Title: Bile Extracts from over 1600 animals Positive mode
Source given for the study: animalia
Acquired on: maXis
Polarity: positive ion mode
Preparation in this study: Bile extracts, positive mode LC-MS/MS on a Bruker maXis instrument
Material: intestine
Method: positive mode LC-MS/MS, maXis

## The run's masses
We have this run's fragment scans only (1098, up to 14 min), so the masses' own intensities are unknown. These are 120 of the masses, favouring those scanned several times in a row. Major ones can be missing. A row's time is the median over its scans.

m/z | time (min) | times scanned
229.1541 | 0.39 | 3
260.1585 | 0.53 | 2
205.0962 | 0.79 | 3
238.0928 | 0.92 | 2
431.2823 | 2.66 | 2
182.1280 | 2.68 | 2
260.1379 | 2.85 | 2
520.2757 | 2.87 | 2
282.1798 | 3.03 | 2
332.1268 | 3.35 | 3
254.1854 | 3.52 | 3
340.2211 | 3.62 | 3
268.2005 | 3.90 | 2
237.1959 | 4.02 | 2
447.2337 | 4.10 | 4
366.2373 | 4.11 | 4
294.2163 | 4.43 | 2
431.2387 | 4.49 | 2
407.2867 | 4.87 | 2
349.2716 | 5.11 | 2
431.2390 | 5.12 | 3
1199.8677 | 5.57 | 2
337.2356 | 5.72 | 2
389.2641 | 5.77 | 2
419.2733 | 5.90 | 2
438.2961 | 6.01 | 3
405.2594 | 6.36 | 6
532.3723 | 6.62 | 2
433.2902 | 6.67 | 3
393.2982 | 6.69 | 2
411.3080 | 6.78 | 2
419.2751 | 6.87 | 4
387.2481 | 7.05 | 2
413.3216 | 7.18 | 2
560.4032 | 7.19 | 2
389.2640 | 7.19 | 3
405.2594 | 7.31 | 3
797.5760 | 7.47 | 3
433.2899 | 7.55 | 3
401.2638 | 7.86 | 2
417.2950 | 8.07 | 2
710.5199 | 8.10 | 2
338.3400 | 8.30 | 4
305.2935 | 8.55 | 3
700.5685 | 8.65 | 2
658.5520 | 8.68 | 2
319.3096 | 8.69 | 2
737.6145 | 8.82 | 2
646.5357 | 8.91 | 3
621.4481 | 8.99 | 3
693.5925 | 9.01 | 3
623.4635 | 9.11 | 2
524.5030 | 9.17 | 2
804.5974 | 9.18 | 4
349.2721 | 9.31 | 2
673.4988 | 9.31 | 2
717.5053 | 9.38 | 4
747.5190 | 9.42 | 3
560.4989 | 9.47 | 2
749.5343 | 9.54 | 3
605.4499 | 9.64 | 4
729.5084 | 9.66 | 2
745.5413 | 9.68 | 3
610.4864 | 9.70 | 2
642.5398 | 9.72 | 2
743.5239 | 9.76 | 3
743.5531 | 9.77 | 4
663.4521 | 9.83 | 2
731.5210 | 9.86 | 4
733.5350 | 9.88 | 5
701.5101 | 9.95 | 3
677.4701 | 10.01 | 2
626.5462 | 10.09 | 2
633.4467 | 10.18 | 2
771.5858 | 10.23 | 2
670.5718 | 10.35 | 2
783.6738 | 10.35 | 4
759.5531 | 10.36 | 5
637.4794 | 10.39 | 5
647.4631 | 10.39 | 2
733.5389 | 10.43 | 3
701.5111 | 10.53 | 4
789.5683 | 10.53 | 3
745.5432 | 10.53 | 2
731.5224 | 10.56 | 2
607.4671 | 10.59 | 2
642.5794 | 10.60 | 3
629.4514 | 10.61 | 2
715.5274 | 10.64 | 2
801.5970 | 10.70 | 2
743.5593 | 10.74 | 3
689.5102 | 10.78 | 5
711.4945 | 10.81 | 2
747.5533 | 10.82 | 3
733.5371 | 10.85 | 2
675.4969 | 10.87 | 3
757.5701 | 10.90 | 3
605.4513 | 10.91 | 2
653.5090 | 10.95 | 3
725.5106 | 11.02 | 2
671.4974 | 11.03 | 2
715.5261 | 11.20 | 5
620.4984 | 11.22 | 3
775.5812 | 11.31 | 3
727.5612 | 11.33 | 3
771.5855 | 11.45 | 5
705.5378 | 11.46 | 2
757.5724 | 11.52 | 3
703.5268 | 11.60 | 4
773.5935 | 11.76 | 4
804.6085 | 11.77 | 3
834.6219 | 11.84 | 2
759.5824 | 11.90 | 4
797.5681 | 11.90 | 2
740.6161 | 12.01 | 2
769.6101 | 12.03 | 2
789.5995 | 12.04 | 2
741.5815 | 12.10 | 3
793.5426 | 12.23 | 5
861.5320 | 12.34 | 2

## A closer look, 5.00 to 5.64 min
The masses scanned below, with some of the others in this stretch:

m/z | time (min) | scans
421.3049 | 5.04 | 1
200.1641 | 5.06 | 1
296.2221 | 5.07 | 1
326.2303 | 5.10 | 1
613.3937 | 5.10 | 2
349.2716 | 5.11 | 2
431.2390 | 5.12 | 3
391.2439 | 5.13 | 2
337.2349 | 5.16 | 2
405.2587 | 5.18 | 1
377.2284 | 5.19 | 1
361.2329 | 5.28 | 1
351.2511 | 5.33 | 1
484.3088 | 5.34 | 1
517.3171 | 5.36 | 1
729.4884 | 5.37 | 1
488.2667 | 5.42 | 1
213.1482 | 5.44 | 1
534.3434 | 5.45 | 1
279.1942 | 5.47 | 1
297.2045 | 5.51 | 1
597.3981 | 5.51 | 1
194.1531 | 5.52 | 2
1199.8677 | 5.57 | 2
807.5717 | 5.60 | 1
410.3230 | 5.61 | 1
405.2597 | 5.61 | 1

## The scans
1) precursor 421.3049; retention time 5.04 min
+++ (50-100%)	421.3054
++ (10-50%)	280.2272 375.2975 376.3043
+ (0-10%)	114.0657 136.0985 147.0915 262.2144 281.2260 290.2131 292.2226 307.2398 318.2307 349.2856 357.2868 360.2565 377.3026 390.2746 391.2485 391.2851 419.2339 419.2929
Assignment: Best ion formula, uncertain: C24H41N2O4+.
Annotated peaks: 421.3054 precursor | 375.2975 C23H39N2O2+ (CH2O2 lost) | 357.2868 C23H37N2O+ (CH2O2 + H2O lost) | 349.2856 C21H37N2O2+ (C3H4O2 lost) | 290.2131 C18H28NO2+ | 281.2260 C21H29+ | 280.2272 C17H30NO2+ | 262.2144 C17H28NO+ | 147.0915 C9H11N2+

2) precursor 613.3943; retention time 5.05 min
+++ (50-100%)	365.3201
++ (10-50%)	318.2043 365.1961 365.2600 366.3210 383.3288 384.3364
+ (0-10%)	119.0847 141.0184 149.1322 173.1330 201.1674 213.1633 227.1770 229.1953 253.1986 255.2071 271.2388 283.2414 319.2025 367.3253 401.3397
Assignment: Likely formula C33H56O10 ([M+H]+, ion C33H57O10+).

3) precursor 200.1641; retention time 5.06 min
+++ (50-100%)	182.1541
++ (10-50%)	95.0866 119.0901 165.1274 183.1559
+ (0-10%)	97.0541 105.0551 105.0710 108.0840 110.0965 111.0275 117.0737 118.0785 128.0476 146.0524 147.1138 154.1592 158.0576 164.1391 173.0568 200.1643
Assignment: Best ion formula, uncertain: C11H22NO2+.
Annotated peaks: 200.1643 precursor | 182.1541 C11H20NO+ (H2O lost) | 165.1274 C11H17O+ (H2O + NH3 lost) | 154.1592 C10H20N+ (CH2O2 lost) | 110.0965 C7H12N+ (C4H10O2 lost) | 105.0710 C8H9+ | 95.0866 C7H11+

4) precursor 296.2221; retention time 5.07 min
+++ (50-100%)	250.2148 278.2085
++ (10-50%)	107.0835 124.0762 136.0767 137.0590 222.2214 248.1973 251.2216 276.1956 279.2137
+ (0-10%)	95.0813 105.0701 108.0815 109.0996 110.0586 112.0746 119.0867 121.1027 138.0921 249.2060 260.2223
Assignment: Likely formula C17H29NO3 ([M+H]+, ion C17H30NO3+).
Annotated peaks: 278.2085 C17H28NO2+ (H2O lost) | 250.2148 C16H28NO+ (CH2O2 lost) | 222.2214 C15H28N+ (C2H2O3 lost) | 138.0921 C8H12NO+ | 137.0590 C8H9O2+ | 136.0767 C8H10NO+ | 124.0762 C7H10NO+ | 112.0746 C6H10NO+ | 110.0586 C6H8NO+ | 109.0996 C8H13+ | 108.0815 C7H10N+ | 105.0701 C8H9+

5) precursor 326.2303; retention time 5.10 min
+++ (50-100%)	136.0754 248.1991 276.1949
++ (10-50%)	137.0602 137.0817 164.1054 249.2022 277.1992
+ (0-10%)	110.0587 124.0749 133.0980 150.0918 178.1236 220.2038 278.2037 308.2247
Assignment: Likely formula C18H31NO4 ([M+H]+, ion C18H32NO4+).
Annotated peaks: 276.1949 C17H26NO2+ | 248.1991 C16H26NO+ (C2H6O3 lost) | 220.2038 C15H26N+ | 178.1236 C11H16NO+ | 164.1054 C10H14NO+ | 137.0817 C5H13O4+ | 137.0602 C8H9O2+ | 136.0754 C8H10NO+ | 124.0749 C7H10NO+ | 110.0587 C6H8NO+

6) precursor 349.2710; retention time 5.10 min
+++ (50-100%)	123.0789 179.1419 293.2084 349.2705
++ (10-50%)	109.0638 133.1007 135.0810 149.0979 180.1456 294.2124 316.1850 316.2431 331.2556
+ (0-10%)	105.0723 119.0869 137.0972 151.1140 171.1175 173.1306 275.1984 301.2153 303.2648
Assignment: Likely formula C22H36O3 ([M+H]+, ion C22H37O3+).
Annotated peaks: 349.2705 precursor | 303.2648 C21H35O+ (CH2O2 lost) | 301.2153 C20H29O2+ | 293.2084 C18H29O3+ (C4H8 lost) | 275.1984 C18H27O2+ (C4H10O lost) | 179.1419 C12H19O+ | 173.1306 C13H17+ | 171.1175 C13H15+ | 135.0810 C9H11O+ | 133.1007 C10H13+ | 123.0789 C8H11O+ | 109.0638 C7H9O+

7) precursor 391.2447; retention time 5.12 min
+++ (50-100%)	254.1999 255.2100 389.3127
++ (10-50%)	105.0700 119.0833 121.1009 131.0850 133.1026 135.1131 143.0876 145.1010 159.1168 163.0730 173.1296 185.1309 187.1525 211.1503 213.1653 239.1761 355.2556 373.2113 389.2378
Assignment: Composition C21H36NaO5+; not identified further. This ion alone may not settle the call.
Annotated peaks: 255.2100 C19H27+ | 163.0730 C8H12NaO2+ | 159.1168 C12H15+ | 145.1010 C11H13+ | 131.0850 C10H11+ | 121.1009 C9H13+ | 105.0700 C8H9+

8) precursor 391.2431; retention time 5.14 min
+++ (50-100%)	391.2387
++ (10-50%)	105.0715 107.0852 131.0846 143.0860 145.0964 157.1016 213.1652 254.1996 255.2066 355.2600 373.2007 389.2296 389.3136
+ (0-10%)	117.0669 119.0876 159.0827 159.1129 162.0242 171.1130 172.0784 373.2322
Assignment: Precursor loses H2O to 373.2322. Fragments with one fitting formula: 157.1016 C12H13+, 143.0860 C11H11+, 107.0852 C8H11+.

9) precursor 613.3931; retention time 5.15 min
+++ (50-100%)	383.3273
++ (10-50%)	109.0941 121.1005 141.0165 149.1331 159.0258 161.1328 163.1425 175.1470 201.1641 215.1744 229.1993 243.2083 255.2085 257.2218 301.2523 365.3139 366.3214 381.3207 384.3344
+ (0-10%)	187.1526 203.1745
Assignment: Likely formula C33H56O10 ([M+H]+, ion C33H57O10+).
Annotated peaks: 383.3273 C27H43O+ | 301.2523 C21H33O+ | 255.2085 C19H27+ | 243.2083 C18H27+ | 201.1641 C15H21+ | 175.1470 C13H19+ | 161.1328 C12H17+ | 149.1331 C11H17+ | 141.0165 C6H5O4+ | 121.1005 C9H13+

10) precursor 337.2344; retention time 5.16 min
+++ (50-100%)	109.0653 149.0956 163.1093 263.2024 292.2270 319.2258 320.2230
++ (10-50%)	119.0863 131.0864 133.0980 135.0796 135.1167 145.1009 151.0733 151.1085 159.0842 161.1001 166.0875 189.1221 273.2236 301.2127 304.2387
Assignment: Composition C20H33O4+; not identified further.

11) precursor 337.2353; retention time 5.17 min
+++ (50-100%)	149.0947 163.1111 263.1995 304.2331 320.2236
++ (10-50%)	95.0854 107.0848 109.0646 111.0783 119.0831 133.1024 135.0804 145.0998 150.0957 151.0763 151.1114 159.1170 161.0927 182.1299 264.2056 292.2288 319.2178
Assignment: Likely formula C20H32O4 ([M+H]+, ion C20H33O4+).
Annotated peaks: 263.1995 C17H27O2+ (C3H6O2 lost) | 163.1111 C11H15O+ | 159.1170 C12H15+ | 151.1114 C10H15O+ | 151.0763 C9H11O2+ | 149.0947 C10H13O+ | 145.0998 C11H13+ | 135.0804 C9H11O+ | 109.0646 C7H9O+ | 107.0848 C8H11+ | 95.0854 C7H11+

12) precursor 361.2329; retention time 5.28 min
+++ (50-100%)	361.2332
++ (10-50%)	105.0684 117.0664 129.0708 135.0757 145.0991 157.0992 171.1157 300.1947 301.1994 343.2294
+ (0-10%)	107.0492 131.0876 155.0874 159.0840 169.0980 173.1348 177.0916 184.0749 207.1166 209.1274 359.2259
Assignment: Unassigned.

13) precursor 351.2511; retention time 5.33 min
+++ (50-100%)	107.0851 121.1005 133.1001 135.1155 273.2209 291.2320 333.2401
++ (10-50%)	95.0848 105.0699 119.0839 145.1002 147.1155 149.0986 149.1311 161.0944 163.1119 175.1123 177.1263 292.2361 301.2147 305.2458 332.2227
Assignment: Likely formula C21H34O4 ([M+H]+, ion C21H35O4+).
Annotated peaks: 333.2401 C21H33O3+ (H2O lost) | 305.2458 C20H33O2+ (CH2O2 lost) | 301.2147 C20H29O2+ | 291.2320 C19H31O2+ (C2H4O2 lost) | 273.2209 C19H29O+ (C2H6O3 lost) | 177.1263 C12H17O+ | 175.1123 C12H15O+ | 163.1119 C11H15O+ | 161.0944 C11H13O+ | 149.1311 C11H17+ | 147.1155 C11H15+ | 145.1002 C11H13+ | 135.1155 C10H15+ | 133.1001 C10H13+ | 121.1005 C9H13+ | 119.0839 C9H11+ | 107.0851 C8H11+ | 105.0699 C8H9+ | 95.0848 C7H11+
Possible structures for C21H34O4 [M+H]+ (probability): C=C1CCC2C(C)(C(=O)OC)CCCC2(C)C1CCC(C)CC(=O)O 0.25 | something else 0.75

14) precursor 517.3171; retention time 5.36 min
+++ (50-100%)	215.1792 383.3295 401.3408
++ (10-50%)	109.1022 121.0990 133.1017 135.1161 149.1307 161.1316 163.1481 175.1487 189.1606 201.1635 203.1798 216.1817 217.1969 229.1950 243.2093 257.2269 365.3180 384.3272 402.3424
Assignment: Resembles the [M+H-H2O]+ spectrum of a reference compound (CC(CCCC(C)(O)COS(=O)(=O)O)C1CCC2C3C(O)CC4CC(O)CCC4(C)C3CC(O)C12C, m/z 515.3037); the precursor differs by +H2. Ion formula C27H49O7S+. Suggests two more hydrogens (a reduced form). The formula is firmer than the structure.
Annotated peaks: 401.3408 C24H49O2S+ | 383.3295 C24H47OS+ | 243.2093 C18H27+ | 229.1950 C17H25+ | 217.1969 C13H29S+ | 215.1792 C16H23+ | 203.1798 C15H23+ | 201.1635 C15H21+ | 175.1487 C13H19+ | 163.1481 C12H19+ | 161.1316 C12H17+ | 149.1307 C11H17+ | 135.1161 C10H15+ | 133.1017 C10H13+ | 109.1022 C8H13+

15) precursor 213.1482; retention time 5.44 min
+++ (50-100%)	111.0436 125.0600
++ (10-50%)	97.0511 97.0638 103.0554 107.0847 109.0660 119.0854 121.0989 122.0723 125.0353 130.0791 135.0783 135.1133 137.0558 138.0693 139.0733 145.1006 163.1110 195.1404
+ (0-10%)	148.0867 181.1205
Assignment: No annotation.

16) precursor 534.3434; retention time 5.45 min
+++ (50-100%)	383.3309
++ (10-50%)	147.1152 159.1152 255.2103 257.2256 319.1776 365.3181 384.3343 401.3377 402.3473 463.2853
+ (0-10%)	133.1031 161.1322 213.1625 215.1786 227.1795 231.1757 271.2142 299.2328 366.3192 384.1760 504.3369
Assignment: Likely formula C27H48O7S ([M+NH4]+, ion C27H52NO7S+). A better scan would help confirm this.
Annotated peaks: 504.3369 C26H50NO6S+ (CH2O lost) | 463.2853 C27H43O4S+ | 383.3309 C24H47OS+ | 257.2256 C19H29+ | 255.2103 C19H27+ | 227.1795 C17H23+ | 215.1786 C16H23+ | 213.1625 C16H21+ | 161.1322 C12H17+ | 159.1152 C12H15+ | 147.1152 C11H15+ | 133.1031 C7H17S+

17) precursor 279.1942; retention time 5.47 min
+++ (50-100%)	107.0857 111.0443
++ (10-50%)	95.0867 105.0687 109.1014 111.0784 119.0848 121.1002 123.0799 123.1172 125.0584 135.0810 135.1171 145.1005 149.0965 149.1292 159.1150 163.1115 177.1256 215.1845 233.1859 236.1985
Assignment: Composition C17H27O3+; not identified further.
Annotated peaks: 177.1256 C12H17O+ | 163.1115 C11H15O+ | 159.1150 C12H15+ | 149.0965 C10H13O+ | 145.1005 C11H13+ | 135.1171 C10H15+ | 135.0810 C9H11O+ | 125.0584 C7H9O2+ | 123.1172 C9H15+ | 123.0799 C8H11O+ | 121.1002 C9H13+ | 119.0848 C9H11+ | 111.0443 C6H7O2+ | 109.1014 C8H13+ | 107.0857 C8H11+ | 105.0687 C8H9+

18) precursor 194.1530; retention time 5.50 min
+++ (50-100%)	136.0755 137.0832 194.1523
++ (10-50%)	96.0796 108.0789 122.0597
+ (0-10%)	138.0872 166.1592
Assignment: Likely formula C12H19NO ([M+H]+, ion C12H20NO+).
Annotated peaks: 194.1523 precursor | 166.1592 C11H20N+ (CO lost) | 136.0755 C8H10NO+ (C4H10 lost) | 122.0597 C7H8NO+ (C5H12 lost) | 108.0789 C7H10N+ (C5H10O lost) | 96.0796 C6H10N+ (C6H10O lost)

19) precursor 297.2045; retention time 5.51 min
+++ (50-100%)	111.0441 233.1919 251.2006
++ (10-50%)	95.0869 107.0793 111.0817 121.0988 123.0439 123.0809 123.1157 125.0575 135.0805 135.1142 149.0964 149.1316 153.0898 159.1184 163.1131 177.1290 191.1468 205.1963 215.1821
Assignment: Best ion formula, uncertain: C17H29O4+.

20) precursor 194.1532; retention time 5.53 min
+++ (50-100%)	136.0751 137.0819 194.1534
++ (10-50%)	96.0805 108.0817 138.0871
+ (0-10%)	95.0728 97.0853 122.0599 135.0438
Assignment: Likely formula C12H19NO ([M+H]+, ion C12H20NO+).
Annotated peaks: 194.1534 precursor | 136.0751 C8H10NO+ (C4H10 lost) | 122.0599 C7H8NO+ (C5H12 lost) | 108.0817 C7H10N+ (C5H10O lost) | 96.0805 C6H10N+ (C6H10O lost)

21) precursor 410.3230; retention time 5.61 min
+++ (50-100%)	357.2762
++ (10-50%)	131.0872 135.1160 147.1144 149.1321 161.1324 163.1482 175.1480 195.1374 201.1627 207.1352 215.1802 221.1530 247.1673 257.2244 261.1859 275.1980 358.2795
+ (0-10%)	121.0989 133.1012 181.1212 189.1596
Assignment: Likely Deoxycholic acid, CC(CCC(=O)O)C1CCC2C3CCC4CC(O)CCC4(C)C3CC(O)C12C or a close isomer (C24H40O4, [M+NH4]+).
Annotated peaks: 357.2762 C24H37O2+ (2 H2O + NH3 lost) | 221.1530 C14H21O2+ | 215.1802 C16H23+ | 201.1627 C15H21+ | 195.1374 C12H19O2+ | 181.1212 C11H17O2+ | 175.1480 C13H19+ | 163.1482 C12H19+ | 161.1324 C12H17+ | 149.1321 C11H17+ | 135.1160 C10H15+ | 133.1012 C10H13+
Possible structures for C24H40O4 [M+NH4]+ (probability): Deoxycholic acid, CC(CCC(=O)O)C1CCC2C3CCC4CC(O)CCC4(C)C3CC(O)C12C 0.40 | Hyodeoxycholic acid, CC(CCC(=O)O)C1CCC2C3CC(O)C4CC(O)CCC4(C)C3CCC12C 0.08 | ChenoDeoxyCholic acid, CC(CCC(=O)O)C1CCC2C3C(O)CC4CC(O)CCC4(C)C3CCC12C 0.08 | CC(CCC(=O)O)C1CCC2C3CCC4CC(O)CCC4(C)C3C(O)CC12C 0.04 | 11beta,12beta-Dihydroxy-5beta-cholan-24-oic Acid, CC(CCC(=O)O)C1CCC2C3CCC4CCCCC4(C)C3C(O)C(O)C12C 0.04 | something else 0.36

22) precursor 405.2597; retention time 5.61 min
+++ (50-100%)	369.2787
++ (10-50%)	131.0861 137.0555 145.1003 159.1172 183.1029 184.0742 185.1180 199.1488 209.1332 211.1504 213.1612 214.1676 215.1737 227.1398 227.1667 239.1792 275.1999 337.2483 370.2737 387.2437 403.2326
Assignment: Fragments with one fitting formula: 159.1172 C12H15+.

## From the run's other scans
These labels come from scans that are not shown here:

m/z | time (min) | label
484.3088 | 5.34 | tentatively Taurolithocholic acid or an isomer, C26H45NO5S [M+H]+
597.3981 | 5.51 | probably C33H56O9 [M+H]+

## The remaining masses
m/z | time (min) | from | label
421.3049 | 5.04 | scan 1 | tentatively C24H41N2O4+
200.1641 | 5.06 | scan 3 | tentatively C11H22NO2+
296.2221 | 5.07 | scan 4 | probably C17H29NO3 [M+H]+
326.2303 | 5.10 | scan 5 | probably C18H31NO4 [M+H]+
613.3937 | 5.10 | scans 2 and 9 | probably C33H56O10 [M+H]+
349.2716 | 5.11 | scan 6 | probably C22H36O3 [M+H]+
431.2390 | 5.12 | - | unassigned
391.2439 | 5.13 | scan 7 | probably C21H36NaO5+
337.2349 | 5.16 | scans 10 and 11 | probably C20H32O4 [M+H]+
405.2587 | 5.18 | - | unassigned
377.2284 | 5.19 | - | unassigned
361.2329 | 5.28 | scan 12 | unassigned
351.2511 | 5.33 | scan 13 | probably C21H34O4 [M+H]+
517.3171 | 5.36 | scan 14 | C27H49O7S+
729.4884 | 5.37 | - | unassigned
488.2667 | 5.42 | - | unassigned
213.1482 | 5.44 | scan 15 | unassigned
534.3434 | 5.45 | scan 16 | probably C27H48O7S [M+NH4]+
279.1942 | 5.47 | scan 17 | C17H27O3+
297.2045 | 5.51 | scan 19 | tentatively C17H29O4+
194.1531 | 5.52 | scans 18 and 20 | probably C12H19NO [M+H]+
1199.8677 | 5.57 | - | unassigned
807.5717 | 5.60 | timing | probably [2M+Na]+ of the molecule that gives 410.3230 (likely Deoxycholic acid or an isomer)
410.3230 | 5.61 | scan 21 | likely Deoxycholic acid or an isomer, C24H40O4 [M+NH4]+
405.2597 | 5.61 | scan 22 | unassigned

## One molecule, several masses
- At 5.61 min, 2 masses probably come from one molecule, likely Deoxycholic acid or an isomer (C24H40O4): 410.3230 [M+NH4]+ and 807.5717 [2M+Na]+.